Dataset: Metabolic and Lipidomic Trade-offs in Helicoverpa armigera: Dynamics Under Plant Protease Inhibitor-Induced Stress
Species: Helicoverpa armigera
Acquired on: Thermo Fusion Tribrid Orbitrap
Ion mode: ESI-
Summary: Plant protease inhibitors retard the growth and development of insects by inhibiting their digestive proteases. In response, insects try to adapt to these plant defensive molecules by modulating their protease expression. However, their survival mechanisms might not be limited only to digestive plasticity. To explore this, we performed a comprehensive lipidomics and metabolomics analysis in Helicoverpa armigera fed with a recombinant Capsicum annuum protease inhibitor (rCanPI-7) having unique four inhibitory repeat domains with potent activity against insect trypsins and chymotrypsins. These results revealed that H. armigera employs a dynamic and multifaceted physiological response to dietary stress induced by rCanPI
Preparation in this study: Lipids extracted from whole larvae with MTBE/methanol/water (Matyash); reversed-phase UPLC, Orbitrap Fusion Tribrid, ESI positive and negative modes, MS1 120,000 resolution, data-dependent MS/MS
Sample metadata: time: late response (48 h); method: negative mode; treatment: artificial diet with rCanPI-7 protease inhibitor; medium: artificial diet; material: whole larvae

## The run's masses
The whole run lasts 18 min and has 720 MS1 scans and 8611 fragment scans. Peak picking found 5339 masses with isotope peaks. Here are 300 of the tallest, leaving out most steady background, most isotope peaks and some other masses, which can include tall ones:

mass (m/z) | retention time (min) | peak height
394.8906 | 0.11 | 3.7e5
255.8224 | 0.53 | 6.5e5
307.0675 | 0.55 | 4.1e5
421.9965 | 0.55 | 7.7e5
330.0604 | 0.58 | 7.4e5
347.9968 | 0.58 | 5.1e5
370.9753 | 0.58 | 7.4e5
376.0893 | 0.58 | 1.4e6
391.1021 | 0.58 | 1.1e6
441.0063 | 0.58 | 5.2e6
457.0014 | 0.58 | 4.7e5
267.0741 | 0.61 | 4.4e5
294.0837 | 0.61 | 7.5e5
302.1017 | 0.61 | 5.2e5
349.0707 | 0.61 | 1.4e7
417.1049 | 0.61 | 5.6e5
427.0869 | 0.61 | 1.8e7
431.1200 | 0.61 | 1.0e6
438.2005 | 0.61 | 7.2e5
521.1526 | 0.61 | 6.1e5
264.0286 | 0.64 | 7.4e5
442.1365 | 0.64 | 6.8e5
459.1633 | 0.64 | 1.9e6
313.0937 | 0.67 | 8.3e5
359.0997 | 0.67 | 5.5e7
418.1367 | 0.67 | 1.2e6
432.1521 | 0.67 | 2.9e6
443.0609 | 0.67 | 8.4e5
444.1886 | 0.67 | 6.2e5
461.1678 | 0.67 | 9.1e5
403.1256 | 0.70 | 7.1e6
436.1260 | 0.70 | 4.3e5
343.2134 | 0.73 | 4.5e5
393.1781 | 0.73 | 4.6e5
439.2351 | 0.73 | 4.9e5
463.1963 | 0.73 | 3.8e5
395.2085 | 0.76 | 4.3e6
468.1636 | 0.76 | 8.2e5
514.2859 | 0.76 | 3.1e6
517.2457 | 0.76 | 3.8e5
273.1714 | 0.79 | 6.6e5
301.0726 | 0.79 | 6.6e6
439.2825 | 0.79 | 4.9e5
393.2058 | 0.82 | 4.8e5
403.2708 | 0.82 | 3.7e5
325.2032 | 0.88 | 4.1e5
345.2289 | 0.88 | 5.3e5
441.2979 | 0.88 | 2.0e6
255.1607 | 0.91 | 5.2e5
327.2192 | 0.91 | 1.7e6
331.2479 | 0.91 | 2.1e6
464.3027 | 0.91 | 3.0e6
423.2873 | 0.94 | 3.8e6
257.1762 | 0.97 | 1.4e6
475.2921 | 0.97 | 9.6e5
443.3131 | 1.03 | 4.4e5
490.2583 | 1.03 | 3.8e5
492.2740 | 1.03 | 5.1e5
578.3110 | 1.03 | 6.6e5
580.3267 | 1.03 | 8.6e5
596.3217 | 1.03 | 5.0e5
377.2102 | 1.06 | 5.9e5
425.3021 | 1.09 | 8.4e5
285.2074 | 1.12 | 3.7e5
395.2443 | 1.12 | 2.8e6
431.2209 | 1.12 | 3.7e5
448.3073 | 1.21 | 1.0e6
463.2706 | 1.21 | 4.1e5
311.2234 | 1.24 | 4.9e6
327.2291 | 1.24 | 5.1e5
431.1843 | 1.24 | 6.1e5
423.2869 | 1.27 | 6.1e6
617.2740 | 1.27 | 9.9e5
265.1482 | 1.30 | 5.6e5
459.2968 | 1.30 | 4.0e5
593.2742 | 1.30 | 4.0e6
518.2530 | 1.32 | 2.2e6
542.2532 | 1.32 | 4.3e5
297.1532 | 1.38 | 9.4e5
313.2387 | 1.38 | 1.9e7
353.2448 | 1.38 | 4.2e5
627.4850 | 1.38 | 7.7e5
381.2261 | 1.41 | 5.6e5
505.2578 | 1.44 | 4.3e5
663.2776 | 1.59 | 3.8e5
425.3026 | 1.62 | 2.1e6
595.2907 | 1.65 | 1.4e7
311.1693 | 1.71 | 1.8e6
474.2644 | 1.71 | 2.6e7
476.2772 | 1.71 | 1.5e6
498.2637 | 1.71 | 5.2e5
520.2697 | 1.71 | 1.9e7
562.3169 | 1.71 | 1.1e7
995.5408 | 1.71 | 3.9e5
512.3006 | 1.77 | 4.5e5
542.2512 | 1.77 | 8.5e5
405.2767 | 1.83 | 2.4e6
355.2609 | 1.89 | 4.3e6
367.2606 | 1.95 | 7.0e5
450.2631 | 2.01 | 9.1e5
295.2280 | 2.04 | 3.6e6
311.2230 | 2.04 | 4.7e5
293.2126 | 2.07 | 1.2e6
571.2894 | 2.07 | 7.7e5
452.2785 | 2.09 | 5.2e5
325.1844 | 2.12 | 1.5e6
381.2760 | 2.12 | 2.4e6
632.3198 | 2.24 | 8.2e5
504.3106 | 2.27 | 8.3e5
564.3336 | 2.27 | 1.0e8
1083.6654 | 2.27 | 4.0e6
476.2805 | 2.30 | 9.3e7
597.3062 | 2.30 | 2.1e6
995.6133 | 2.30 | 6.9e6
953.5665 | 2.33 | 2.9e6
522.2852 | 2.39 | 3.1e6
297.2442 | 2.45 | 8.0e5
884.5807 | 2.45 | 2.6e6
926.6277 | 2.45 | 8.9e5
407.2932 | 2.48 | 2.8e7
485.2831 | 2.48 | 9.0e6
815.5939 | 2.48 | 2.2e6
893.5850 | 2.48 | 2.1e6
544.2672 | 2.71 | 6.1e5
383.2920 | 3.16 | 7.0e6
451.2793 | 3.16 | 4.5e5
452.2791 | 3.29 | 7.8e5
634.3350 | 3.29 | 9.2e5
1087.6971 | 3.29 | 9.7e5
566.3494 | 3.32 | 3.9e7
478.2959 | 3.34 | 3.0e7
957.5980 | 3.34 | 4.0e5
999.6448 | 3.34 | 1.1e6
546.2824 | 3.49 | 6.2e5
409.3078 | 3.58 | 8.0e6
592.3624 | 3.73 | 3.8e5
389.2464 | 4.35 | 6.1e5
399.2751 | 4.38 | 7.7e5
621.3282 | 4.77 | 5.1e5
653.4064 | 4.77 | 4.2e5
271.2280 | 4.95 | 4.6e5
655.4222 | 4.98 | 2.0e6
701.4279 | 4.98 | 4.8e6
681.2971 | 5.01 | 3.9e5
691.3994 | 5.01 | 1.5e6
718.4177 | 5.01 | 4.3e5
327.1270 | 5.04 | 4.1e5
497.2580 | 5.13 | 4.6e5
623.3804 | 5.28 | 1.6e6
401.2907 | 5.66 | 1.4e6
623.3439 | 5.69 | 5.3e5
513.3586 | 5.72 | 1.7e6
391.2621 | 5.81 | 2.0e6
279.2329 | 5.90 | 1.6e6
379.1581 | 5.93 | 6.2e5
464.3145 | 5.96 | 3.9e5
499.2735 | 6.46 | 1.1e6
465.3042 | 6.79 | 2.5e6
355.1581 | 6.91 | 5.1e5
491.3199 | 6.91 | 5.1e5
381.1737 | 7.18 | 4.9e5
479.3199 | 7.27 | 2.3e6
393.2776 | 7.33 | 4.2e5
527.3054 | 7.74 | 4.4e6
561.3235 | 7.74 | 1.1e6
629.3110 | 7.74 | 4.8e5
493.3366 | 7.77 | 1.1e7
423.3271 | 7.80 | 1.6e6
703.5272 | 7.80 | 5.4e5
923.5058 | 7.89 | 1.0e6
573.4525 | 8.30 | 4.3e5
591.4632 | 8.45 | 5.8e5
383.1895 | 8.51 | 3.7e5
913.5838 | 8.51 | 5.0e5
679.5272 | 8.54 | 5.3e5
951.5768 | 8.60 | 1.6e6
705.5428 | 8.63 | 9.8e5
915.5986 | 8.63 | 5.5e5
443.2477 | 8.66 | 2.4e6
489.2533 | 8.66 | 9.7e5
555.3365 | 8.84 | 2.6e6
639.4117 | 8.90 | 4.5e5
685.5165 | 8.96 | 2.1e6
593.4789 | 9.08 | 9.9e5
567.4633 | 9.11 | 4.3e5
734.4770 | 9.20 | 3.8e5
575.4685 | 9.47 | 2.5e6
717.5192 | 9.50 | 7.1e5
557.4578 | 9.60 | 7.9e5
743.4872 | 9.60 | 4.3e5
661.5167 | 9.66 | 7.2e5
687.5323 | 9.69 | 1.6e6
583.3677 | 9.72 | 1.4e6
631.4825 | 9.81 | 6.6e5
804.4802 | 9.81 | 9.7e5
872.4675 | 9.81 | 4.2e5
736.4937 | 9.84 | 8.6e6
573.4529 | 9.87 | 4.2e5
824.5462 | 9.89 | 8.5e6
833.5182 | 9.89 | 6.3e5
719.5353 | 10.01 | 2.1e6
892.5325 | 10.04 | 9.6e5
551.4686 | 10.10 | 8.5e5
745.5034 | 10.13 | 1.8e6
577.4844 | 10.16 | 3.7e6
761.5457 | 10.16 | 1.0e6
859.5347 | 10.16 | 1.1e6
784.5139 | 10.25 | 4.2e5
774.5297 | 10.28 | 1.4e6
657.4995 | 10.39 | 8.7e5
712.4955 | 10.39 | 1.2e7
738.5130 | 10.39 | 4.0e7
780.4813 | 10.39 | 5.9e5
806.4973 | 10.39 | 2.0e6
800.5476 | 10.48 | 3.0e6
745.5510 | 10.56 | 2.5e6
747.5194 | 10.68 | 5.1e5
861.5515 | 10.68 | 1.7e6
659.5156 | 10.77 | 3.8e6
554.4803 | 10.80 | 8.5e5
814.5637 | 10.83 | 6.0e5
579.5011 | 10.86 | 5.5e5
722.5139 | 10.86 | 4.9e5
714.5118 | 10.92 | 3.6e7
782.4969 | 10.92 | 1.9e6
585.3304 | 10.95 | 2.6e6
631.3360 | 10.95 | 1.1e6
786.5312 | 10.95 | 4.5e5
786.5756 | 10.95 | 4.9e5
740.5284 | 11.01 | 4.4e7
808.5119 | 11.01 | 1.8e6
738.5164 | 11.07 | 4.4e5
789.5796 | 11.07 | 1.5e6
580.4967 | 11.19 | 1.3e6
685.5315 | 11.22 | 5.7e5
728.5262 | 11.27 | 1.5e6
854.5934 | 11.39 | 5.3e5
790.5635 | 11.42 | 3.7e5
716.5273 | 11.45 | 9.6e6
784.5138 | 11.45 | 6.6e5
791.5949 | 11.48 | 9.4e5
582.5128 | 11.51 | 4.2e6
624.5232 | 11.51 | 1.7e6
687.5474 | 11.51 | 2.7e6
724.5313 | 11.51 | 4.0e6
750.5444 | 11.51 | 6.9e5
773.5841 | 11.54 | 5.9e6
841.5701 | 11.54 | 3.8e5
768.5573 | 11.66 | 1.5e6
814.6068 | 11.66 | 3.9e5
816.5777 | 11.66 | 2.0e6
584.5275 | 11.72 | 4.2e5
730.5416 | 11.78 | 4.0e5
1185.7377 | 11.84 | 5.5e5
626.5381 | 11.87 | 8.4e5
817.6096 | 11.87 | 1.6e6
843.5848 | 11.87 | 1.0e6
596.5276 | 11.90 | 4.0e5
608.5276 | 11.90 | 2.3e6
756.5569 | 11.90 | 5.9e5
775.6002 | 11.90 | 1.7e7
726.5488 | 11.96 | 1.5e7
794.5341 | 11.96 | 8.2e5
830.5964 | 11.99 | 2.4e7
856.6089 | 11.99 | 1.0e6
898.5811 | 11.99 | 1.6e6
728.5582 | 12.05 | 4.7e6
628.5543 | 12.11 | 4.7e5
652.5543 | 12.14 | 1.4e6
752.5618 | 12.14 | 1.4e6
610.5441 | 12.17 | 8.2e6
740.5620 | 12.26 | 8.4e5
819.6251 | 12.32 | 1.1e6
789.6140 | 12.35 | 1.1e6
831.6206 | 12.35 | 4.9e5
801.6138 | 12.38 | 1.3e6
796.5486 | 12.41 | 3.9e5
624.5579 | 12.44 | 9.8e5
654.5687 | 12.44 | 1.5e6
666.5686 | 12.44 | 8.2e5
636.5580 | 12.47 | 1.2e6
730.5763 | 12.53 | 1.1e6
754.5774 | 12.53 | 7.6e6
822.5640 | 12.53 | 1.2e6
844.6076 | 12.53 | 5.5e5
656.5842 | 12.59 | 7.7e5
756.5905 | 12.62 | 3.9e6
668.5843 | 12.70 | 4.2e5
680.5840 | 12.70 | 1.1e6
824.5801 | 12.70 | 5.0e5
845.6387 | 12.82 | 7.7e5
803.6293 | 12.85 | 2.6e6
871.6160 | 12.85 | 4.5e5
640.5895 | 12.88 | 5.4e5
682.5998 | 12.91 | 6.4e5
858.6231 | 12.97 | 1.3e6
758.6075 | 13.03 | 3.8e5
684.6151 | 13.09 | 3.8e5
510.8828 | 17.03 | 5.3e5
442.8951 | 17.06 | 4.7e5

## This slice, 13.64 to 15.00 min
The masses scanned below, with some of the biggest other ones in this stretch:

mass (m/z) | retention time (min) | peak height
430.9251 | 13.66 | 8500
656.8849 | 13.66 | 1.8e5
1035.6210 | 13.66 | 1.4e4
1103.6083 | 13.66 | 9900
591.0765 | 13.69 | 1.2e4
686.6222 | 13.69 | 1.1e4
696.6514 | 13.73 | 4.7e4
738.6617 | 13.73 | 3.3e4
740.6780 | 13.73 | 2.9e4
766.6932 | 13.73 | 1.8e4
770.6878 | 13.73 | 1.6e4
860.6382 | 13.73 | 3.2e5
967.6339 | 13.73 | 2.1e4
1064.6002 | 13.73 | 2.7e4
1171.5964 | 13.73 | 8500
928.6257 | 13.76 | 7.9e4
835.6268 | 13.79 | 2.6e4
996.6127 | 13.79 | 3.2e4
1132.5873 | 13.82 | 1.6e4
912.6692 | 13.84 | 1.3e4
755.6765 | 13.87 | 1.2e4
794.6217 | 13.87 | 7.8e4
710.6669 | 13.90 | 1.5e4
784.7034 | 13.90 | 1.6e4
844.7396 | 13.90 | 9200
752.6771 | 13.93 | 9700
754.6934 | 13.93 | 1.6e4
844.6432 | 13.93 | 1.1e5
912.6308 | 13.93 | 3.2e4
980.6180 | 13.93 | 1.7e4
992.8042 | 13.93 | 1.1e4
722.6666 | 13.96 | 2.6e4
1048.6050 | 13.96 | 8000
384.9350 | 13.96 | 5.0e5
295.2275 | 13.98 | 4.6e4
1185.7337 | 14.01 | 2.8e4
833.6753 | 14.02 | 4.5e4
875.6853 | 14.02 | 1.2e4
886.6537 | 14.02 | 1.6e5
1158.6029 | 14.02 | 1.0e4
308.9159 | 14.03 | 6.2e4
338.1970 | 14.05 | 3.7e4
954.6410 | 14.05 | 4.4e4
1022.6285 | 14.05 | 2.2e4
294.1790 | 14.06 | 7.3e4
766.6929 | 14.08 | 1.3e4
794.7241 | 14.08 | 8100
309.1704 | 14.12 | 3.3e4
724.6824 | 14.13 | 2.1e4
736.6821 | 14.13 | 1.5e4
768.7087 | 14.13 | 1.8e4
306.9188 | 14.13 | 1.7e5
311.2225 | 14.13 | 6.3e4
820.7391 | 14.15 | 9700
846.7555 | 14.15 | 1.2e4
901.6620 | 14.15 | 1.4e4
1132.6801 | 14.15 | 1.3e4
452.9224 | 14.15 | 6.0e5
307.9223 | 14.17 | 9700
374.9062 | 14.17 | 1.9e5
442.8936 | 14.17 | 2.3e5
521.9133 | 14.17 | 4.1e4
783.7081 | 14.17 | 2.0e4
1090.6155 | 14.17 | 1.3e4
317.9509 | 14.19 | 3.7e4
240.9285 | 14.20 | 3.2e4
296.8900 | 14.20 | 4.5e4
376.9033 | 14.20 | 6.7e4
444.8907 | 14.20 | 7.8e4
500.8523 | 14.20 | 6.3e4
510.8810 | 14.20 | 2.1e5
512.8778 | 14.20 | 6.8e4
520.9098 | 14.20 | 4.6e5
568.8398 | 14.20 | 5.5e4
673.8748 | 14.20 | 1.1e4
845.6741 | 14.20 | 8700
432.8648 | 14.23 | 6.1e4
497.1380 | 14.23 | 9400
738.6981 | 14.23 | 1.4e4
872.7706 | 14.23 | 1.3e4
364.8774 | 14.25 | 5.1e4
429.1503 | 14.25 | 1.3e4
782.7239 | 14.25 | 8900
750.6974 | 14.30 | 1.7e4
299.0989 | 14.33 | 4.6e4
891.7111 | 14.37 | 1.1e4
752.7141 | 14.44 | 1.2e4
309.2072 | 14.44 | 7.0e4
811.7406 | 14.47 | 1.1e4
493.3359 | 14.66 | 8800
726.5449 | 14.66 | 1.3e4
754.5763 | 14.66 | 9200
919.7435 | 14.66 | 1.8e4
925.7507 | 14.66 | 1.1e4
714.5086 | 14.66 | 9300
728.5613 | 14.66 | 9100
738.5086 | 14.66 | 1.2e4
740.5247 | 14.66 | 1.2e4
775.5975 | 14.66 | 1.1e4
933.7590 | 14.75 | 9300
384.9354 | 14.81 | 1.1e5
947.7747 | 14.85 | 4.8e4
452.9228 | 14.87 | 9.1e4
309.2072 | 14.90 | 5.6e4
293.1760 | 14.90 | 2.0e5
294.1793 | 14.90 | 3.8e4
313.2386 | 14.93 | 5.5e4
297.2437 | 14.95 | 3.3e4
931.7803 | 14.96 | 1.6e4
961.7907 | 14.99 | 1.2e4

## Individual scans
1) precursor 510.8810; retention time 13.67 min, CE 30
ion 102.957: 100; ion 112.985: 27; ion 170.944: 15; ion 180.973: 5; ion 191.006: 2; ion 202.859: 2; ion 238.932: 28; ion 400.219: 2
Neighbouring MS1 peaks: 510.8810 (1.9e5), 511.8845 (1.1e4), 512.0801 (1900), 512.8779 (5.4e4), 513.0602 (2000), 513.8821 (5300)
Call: Likely inorganic or metal-containing ion. (p = 0.80)

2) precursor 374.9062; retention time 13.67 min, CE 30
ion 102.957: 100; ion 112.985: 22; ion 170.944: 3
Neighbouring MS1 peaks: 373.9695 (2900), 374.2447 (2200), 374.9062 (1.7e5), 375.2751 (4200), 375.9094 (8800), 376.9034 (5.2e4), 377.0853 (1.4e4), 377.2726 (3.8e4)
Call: Reads as salt cluster ion (C5H5O10ClNa5-). (p = 0.97)

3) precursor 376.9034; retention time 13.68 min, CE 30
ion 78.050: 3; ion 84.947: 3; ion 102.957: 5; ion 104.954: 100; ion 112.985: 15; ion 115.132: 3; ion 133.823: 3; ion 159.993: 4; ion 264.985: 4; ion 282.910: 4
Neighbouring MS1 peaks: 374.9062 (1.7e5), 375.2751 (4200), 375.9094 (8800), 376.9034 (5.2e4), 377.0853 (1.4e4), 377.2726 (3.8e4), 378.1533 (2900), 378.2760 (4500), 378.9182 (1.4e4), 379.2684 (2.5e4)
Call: Likely inorganic or metal-containing ion. (p = 0.80) The spectrum may be mixed.

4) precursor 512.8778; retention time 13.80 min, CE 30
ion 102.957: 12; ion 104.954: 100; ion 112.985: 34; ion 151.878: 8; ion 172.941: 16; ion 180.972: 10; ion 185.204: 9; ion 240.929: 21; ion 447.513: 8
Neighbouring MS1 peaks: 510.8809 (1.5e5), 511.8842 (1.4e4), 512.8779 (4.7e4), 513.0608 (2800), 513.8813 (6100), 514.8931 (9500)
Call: Likely inorganic or metal-containing ion. (p = 0.80)

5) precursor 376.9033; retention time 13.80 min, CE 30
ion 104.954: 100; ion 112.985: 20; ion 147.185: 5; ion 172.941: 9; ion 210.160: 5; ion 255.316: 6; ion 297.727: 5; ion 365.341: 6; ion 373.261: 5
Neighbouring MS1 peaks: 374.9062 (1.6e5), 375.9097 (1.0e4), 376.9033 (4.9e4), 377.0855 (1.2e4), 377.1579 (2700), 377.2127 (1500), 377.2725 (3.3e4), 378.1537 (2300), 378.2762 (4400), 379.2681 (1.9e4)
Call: Likely inorganic or metal-containing ion. (p = 0.80) The spectrum may be mixed.

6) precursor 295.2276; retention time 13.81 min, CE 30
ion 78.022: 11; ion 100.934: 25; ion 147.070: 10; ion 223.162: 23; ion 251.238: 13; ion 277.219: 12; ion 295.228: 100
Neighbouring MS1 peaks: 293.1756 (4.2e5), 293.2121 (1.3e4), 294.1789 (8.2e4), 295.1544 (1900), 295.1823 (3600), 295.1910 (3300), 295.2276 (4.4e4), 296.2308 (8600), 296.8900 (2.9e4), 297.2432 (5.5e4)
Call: Composition C18H31O3-; not identified further. This scan alone may not settle the call.

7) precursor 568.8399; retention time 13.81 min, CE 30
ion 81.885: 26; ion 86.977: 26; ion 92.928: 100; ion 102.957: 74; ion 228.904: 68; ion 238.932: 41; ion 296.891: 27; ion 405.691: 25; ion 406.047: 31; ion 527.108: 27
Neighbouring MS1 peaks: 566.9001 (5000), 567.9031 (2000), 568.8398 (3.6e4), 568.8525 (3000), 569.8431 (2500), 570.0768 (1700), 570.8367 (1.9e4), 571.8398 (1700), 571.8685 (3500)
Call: Likely inorganic or metal-containing ion. (p = 0.80)

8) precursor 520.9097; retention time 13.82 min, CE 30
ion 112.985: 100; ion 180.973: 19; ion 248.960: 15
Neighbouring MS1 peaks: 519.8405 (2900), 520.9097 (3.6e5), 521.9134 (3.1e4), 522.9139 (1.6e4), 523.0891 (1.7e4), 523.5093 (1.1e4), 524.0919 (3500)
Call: Likely inorganic or metal-containing ion. (p = 0.80)

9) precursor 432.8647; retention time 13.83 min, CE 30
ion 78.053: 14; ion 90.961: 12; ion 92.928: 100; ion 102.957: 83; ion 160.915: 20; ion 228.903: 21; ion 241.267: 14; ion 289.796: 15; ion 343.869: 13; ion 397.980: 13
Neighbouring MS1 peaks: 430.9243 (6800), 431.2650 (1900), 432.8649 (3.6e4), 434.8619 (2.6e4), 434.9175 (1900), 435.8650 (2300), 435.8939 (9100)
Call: Likely inorganic or metal-containing ion. (p = 0.80)

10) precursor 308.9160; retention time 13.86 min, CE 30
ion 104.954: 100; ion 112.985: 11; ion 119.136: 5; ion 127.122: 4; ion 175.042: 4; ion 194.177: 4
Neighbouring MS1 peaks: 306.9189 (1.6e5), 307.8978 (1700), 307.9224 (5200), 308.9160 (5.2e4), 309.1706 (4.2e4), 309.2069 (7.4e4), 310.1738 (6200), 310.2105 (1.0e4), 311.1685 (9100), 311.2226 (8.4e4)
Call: Likely inorganic or metal-containing ion. (p = 0.65) The spectrum may be mixed.

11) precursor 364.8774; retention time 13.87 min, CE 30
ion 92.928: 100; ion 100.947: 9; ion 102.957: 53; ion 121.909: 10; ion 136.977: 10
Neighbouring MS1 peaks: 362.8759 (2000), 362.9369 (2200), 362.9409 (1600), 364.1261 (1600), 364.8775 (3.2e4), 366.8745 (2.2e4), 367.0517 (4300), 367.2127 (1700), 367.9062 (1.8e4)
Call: Likely inorganic or metal-containing ion. This scan alone may not settle the call. (p = 0.78)

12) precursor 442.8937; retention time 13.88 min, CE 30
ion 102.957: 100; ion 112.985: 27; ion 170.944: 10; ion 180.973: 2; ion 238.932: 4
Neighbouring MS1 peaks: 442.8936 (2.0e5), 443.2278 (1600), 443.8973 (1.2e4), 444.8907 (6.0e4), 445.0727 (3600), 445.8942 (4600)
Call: Likely inorganic or metal-containing ion. (p = 0.80)

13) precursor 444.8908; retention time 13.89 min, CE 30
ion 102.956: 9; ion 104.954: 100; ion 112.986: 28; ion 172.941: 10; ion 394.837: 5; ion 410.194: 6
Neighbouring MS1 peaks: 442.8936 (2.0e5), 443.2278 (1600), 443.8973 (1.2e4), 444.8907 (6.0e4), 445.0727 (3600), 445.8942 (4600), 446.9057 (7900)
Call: Likely inorganic or metal-containing ion. (p = 0.80)

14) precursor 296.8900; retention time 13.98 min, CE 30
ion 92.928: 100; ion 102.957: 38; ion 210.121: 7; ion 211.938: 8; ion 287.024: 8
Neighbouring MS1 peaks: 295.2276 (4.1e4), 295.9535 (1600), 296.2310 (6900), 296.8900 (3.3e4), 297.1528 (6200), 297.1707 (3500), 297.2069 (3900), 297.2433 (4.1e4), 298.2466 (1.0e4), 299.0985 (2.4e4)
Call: Likely inorganic or metal-containing ion. (p = 0.65) The spectrum may be mixed.

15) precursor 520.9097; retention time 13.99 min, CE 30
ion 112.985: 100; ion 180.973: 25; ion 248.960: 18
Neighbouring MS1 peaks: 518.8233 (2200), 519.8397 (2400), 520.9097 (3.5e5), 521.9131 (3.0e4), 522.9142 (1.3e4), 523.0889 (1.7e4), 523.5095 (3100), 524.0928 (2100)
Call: Likely inorganic or metal-containing ion. (p = 0.80)

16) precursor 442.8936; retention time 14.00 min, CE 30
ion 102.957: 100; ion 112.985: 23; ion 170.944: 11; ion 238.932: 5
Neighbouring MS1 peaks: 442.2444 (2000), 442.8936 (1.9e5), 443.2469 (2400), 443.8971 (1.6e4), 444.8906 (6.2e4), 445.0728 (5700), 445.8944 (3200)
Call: Likely inorganic or metal-containing ion. (p = 0.80)

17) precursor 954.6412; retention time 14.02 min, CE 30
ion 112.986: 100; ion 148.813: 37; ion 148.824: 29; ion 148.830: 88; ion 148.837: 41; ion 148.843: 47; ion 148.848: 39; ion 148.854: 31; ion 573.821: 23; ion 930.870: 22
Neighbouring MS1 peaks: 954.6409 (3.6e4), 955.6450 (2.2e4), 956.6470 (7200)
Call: Tentative composition C50H94NNaO12P-. This ion alone may not settle the call. Some main peaks are unassigned, so the spectrum may be mixed.

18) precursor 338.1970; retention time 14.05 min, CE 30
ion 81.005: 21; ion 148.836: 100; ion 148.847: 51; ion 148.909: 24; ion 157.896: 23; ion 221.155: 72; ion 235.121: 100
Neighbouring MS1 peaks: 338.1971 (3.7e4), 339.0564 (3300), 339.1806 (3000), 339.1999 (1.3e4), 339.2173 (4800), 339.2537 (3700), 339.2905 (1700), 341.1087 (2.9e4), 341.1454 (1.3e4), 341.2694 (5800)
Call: Tentative composition C18H28NO5-. This scan alone may not settle the call. Some main peaks are unassigned, so the spectrum may be mixed.

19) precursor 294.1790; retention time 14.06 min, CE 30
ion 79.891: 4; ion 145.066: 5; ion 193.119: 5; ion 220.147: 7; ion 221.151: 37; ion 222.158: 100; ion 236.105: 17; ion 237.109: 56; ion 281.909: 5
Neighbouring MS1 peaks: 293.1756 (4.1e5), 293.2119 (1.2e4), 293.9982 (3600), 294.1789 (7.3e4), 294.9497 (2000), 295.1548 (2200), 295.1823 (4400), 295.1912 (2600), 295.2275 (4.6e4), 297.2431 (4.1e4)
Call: Composition C17H25O4-; not identified further. What was isolated is the M+1 isotope of that ion.

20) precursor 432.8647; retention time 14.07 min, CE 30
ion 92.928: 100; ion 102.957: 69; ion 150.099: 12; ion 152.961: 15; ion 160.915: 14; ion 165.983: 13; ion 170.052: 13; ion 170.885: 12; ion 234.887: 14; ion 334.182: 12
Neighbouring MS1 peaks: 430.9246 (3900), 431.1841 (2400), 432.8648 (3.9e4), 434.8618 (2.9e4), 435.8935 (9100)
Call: Likely inorganic or metal-containing ion. (p = 0.65)

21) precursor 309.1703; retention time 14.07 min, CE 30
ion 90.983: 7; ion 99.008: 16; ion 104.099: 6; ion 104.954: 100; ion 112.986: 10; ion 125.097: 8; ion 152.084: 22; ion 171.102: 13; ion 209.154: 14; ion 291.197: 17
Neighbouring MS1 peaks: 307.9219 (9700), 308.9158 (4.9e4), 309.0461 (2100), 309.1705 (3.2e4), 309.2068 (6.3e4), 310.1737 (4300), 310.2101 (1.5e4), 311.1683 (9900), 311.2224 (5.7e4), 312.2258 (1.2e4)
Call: Tentative composition C17H25O5-. This spectrum alone may not be enough to confirm it. Some main peaks are unassigned, so the spectrum may be mixed. The spectrum may be mixed.

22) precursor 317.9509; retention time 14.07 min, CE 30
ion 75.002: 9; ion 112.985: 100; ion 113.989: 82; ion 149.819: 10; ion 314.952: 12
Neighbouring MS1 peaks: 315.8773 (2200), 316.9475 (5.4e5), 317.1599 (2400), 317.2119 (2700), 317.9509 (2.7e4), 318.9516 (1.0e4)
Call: Likely inorganic or metal-containing ion. This scan alone may not settle the call. (p = 0.78)

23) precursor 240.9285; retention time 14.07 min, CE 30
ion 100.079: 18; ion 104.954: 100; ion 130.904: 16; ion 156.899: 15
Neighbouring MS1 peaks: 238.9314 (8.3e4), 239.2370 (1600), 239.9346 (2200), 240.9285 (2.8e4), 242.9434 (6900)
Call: Likely inorganic or metal-containing ion. (p = 0.65)

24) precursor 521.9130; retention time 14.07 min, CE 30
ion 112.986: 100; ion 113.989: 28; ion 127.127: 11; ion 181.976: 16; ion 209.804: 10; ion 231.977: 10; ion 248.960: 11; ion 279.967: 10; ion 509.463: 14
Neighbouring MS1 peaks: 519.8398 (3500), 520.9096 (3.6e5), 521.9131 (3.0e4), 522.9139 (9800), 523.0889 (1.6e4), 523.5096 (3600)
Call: Likely inorganic or metal-containing ion. (p = 0.80)

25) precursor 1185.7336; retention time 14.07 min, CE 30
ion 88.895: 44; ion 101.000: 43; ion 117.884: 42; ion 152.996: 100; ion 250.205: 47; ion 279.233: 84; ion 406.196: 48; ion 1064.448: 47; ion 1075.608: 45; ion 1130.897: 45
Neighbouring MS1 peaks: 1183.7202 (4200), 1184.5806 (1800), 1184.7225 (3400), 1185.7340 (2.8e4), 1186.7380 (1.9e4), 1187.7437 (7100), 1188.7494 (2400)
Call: Tentative composition C63H111O16P2-.

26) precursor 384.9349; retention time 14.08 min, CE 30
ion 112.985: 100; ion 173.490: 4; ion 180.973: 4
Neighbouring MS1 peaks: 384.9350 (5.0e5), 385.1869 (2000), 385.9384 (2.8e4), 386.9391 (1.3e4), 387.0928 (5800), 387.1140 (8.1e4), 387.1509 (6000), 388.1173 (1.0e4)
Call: Reads as salt cluster ion (C6O6F9Na2-). (p = 0.96)

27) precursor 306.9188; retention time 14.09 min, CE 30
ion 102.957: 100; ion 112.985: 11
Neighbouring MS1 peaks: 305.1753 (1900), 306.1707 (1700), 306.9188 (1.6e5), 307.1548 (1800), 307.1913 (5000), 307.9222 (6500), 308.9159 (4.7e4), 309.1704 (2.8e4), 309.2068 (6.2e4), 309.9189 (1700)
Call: Likely inorganic or metal-containing ion. (p = 0.65)

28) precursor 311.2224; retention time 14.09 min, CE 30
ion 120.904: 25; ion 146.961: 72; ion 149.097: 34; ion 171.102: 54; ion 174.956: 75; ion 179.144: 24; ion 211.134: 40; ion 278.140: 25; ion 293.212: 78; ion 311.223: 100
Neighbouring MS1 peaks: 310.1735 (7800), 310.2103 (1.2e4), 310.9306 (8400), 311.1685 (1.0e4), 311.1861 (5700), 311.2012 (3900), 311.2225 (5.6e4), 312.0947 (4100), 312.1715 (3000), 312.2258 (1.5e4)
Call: Composition C18H31O4-; not identified further. This scan alone may not settle the call.

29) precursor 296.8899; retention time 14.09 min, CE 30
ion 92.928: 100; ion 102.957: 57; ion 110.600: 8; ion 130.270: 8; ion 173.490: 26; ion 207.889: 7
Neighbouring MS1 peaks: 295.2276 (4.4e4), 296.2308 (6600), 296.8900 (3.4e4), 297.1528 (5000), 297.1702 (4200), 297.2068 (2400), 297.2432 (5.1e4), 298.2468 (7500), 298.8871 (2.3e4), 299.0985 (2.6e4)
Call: Reads as salt cluster ion (C3H3O6Cl2Na4-). This scan alone may not settle the call. (p = 0.92) The spectrum may be mixed.

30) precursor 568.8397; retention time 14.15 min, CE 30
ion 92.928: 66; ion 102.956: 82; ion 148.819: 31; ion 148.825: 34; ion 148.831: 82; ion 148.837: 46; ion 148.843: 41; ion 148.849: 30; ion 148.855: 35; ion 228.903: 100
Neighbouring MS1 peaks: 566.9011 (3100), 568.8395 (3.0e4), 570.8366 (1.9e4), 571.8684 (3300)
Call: Likely inorganic or metal-containing ion. (p = 0.80)

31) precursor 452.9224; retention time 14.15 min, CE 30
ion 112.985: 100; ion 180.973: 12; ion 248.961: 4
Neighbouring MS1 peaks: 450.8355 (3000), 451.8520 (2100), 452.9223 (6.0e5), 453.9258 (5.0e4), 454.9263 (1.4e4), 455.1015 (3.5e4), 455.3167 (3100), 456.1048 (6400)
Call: Reads as salt cluster ion (C7H7O14Na6-). (p = 0.96)

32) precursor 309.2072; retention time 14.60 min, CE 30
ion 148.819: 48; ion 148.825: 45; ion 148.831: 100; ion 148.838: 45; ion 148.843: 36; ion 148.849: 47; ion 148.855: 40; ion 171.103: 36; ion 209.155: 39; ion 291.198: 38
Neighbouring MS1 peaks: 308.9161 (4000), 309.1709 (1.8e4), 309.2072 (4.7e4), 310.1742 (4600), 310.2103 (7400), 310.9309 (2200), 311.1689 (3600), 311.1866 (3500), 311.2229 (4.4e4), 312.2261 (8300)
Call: Composition C18H29O4-; not identified further. Some main peaks are unassigned, so the spectrum may be mixed.

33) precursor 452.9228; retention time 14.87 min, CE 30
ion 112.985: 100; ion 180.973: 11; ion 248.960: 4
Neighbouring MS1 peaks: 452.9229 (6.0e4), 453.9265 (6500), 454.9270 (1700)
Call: Reads as salt cluster ion (C7H7O14Na6-). (p = 0.96)

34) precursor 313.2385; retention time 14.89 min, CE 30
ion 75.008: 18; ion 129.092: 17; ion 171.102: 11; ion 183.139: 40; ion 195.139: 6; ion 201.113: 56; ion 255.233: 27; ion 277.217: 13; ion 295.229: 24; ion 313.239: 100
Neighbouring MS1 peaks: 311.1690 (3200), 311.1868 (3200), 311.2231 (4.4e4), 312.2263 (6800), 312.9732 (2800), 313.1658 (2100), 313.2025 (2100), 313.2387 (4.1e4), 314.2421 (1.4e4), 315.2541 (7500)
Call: Probably FA 18:1;O2, C18H34O4, as [M-H]-. (p = 0.78).
Assigned peaks: m/z 313.239 C18H33O4- precursor; m/z 295.229 C18H31O3- (H2O lost); m/z 277.217 C18H29O2- (2 H2O lost); m/z 255.233 C16H31O2- (C2H2O2 lost); m/z 201.113 C10H17O4-; m/z 195.139 C12H19O2-; m/z 183.139 C11H19O2-; m/z 171.102 C9H15O3-; m/z 129.092 C7H13O2-; m/z 75.008 C2H3O3-

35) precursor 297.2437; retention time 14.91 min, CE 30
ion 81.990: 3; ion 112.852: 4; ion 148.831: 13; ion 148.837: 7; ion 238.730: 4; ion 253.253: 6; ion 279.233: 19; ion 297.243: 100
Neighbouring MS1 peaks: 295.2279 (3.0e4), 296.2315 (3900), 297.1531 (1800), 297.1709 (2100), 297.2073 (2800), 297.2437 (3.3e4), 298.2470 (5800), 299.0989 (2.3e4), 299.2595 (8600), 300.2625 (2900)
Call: Composition C18H33O3-; not identified further.

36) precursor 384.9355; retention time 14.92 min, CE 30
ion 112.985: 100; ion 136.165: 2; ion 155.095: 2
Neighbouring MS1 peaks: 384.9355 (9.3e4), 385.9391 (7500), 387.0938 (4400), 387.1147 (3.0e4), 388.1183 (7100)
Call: Likely inorganic or metal-containing ion. (p = 0.65)

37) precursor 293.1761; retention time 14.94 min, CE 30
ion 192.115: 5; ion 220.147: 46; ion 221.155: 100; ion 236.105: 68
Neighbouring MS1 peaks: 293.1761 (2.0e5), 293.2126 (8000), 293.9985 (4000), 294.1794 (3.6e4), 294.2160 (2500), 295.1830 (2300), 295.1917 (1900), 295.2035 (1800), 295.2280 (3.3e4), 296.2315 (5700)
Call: Candidate ion formulas, none certain: C17H25O4- 0.88. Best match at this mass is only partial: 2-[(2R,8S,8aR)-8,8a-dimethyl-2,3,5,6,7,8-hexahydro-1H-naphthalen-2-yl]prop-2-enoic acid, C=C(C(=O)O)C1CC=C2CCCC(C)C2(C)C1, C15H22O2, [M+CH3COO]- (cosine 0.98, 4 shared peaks).

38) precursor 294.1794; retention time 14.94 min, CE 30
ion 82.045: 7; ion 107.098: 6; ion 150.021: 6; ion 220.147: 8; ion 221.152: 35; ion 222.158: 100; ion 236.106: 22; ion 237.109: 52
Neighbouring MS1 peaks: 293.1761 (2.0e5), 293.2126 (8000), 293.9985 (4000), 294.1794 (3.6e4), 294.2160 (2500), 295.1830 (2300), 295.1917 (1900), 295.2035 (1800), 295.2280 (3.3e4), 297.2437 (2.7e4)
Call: Composition C17H25O4-; not identified further. What was isolated is the M+1 isotope of that ion.

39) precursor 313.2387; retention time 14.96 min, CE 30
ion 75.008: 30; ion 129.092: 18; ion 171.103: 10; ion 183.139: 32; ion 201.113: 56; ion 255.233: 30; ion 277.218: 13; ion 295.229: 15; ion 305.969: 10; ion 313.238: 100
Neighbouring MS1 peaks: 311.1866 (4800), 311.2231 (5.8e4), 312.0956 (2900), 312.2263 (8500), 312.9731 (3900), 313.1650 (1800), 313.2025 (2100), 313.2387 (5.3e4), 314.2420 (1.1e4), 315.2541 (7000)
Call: Probably FA 18:1;O2, C18H34O4, as [M-H]-. (p = 0.79).
Assigned peaks: m/z 313.238 C18H33O4- precursor; m/z 295.229 C18H31O3- (H2O lost); m/z 277.218 C18H29O2- (2 H2O lost); m/z 255.233 C16H31O2- (C2H2O2 lost); m/z 201.113 C10H17O4-; m/z 183.139 C11H19O2-; m/z 171.103 C9H15O3-; m/z 129.092 C7H13O2-; m/z 75.008 C2H3O3-

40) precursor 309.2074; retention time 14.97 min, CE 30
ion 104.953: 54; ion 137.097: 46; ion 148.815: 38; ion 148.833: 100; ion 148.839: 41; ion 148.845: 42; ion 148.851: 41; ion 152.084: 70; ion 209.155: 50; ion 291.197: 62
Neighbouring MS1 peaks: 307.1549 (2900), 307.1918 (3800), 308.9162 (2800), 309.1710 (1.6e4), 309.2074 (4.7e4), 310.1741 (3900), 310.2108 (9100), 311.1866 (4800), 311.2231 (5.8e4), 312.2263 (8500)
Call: Composition C18H29O4-; not identified further. Some main peaks are unassigned, so the spectrum may be mixed.

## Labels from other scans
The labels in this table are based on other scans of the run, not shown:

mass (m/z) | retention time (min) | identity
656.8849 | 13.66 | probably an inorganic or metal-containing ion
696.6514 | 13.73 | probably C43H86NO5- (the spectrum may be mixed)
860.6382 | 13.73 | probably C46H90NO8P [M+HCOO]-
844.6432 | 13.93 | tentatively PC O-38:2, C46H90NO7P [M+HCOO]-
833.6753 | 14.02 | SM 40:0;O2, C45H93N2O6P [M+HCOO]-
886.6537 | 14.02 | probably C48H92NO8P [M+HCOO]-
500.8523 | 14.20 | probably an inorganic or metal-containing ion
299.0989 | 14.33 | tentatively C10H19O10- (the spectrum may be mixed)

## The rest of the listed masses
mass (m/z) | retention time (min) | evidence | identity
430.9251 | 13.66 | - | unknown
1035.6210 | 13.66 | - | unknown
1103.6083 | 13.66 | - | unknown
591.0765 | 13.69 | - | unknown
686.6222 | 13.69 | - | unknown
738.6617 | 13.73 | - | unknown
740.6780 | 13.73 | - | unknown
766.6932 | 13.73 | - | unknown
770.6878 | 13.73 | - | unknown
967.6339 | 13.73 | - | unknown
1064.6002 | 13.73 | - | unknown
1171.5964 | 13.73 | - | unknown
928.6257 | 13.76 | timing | probably [M+HCOO+HCOONa]- of the molecule that gives 860.6382 (C46H90NO8P)
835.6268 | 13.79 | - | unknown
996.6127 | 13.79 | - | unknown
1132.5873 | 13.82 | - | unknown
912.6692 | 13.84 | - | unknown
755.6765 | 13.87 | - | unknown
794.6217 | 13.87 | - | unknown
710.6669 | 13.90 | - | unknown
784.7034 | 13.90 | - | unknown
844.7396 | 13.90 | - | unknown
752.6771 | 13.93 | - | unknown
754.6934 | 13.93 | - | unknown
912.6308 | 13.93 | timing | probably [M+HCOO+HCOONa]- of the molecule that gives 844.6432 (tentatively PC O-38:2)
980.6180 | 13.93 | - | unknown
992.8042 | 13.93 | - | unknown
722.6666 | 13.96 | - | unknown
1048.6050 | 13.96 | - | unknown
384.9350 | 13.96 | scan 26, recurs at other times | probably a salt cluster ion (perhaps background, or a peak's tail)
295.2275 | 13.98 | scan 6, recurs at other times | probably C18H31O3- (perhaps background, or a peak's tail)
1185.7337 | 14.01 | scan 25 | tentatively C63H111O16P2-
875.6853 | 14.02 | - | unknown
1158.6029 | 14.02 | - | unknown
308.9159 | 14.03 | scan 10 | probably an inorganic or metal-containing ion
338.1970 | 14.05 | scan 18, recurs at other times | tentatively C18H28NO5- (the spectrum may be mixed) (perhaps background, or a peak's tail)
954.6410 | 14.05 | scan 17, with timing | probably [M+HCOO+HCOONa]- of the molecule that gives 886.6537 (C48H92NO8P)
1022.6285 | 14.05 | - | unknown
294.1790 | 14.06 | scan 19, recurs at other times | perhaps an isotope peak of C17H25O4- (perhaps background, or a peak's tail)
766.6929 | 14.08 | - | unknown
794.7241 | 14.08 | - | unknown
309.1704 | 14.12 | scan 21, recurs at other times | tentatively C17H25O5- (the spectrum may be mixed) (perhaps background, or a peak's tail)
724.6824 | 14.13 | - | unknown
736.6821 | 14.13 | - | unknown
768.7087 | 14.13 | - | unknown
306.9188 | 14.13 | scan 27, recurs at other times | probably an inorganic or metal-containing ion (perhaps background, or a peak's tail)
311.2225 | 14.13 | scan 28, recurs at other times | probably C18H31O4- (perhaps background, or a peak's tail)
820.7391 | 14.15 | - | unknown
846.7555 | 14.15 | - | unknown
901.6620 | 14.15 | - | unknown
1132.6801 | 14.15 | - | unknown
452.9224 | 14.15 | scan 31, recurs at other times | probably a salt cluster ion (perhaps background, or a peak's tail)
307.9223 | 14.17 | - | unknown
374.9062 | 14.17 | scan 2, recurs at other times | probably a salt cluster ion (perhaps background, or a peak's tail)
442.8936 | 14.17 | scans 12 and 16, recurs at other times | probably an inorganic or metal-containing ion (perhaps background, or a peak's tail)
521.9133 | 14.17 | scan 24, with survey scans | probably an isotope peak of 520.9098
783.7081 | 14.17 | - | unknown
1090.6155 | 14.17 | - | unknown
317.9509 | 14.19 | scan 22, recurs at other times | probably an inorganic or metal-containing ion (perhaps background, or a peak's tail)
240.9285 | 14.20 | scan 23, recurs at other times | probably an inorganic or metal-containing ion (perhaps background, or a peak's tail)
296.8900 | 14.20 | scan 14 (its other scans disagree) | probably an inorganic or metal-containing ion
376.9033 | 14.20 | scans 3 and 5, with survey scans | probably an isotope peak of 374.9062
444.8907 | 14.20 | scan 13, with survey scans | probably an isotope peak of 442.8936
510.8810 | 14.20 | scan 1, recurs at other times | probably an inorganic or metal-containing ion (perhaps background, or a peak's tail)
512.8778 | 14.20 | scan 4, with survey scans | probably an isotope peak of 510.8810
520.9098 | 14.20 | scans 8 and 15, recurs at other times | probably an inorganic or metal-containing ion (perhaps background, or a peak's tail)
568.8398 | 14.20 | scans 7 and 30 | probably an inorganic or metal-containing ion
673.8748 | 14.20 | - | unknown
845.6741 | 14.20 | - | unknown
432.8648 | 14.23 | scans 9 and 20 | probably an inorganic or metal-containing ion
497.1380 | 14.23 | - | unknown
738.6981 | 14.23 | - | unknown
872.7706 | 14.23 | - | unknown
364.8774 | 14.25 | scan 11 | probably an inorganic or metal-containing ion
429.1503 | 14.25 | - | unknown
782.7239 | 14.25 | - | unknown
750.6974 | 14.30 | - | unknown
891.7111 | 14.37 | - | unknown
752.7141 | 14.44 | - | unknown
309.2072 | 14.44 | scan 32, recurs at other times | probably C18H29O4- (the spectrum may be mixed) (perhaps background, or a peak's tail)
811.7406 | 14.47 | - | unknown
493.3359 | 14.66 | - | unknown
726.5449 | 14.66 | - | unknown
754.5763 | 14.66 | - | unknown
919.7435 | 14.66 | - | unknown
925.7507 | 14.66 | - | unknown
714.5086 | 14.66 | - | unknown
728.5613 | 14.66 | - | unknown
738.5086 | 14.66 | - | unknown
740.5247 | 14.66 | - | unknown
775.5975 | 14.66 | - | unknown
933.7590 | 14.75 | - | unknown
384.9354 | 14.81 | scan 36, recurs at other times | probably an inorganic or metal-containing ion (perhaps background, or a peak's tail)
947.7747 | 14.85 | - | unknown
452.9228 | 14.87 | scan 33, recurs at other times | probably a salt cluster ion (perhaps background, or a peak's tail)
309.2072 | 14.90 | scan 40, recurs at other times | probably C18H29O4- (the spectrum may be mixed) (perhaps background, or a peak's tail)
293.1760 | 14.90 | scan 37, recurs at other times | unknown (perhaps background, or a peak's tail)
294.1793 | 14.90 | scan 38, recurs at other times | perhaps an isotope peak of C17H25O4- (perhaps background, or a peak's tail)
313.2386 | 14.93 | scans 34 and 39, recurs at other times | likely FA 18:1;O2, C18H34O4 [M-H]- (perhaps background, or a peak's tail)
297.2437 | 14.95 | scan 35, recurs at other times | probably C18H33O3- (perhaps background, or a peak's tail)
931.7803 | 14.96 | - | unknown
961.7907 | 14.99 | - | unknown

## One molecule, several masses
- At 13.73 min, 2 masses probably come from one molecule, C46H90NO8P: 860.6382 [M+HCOO]- and 928.6257 [M+HCOO+HCOONa]-.
- At 13.93 min, 2 masses probably come from one molecule, tentatively PC O-38:2 (C46H90NO7P): 844.6432 [M+HCOO]- and 912.6308 [M+HCOO+HCOONa]-.
- At 14.02 min, 2 masses probably come from one molecule, C48H92NO8P: 886.6537 [M+HCOO]- and 954.6410 [M+HCOO+HCOONa]-.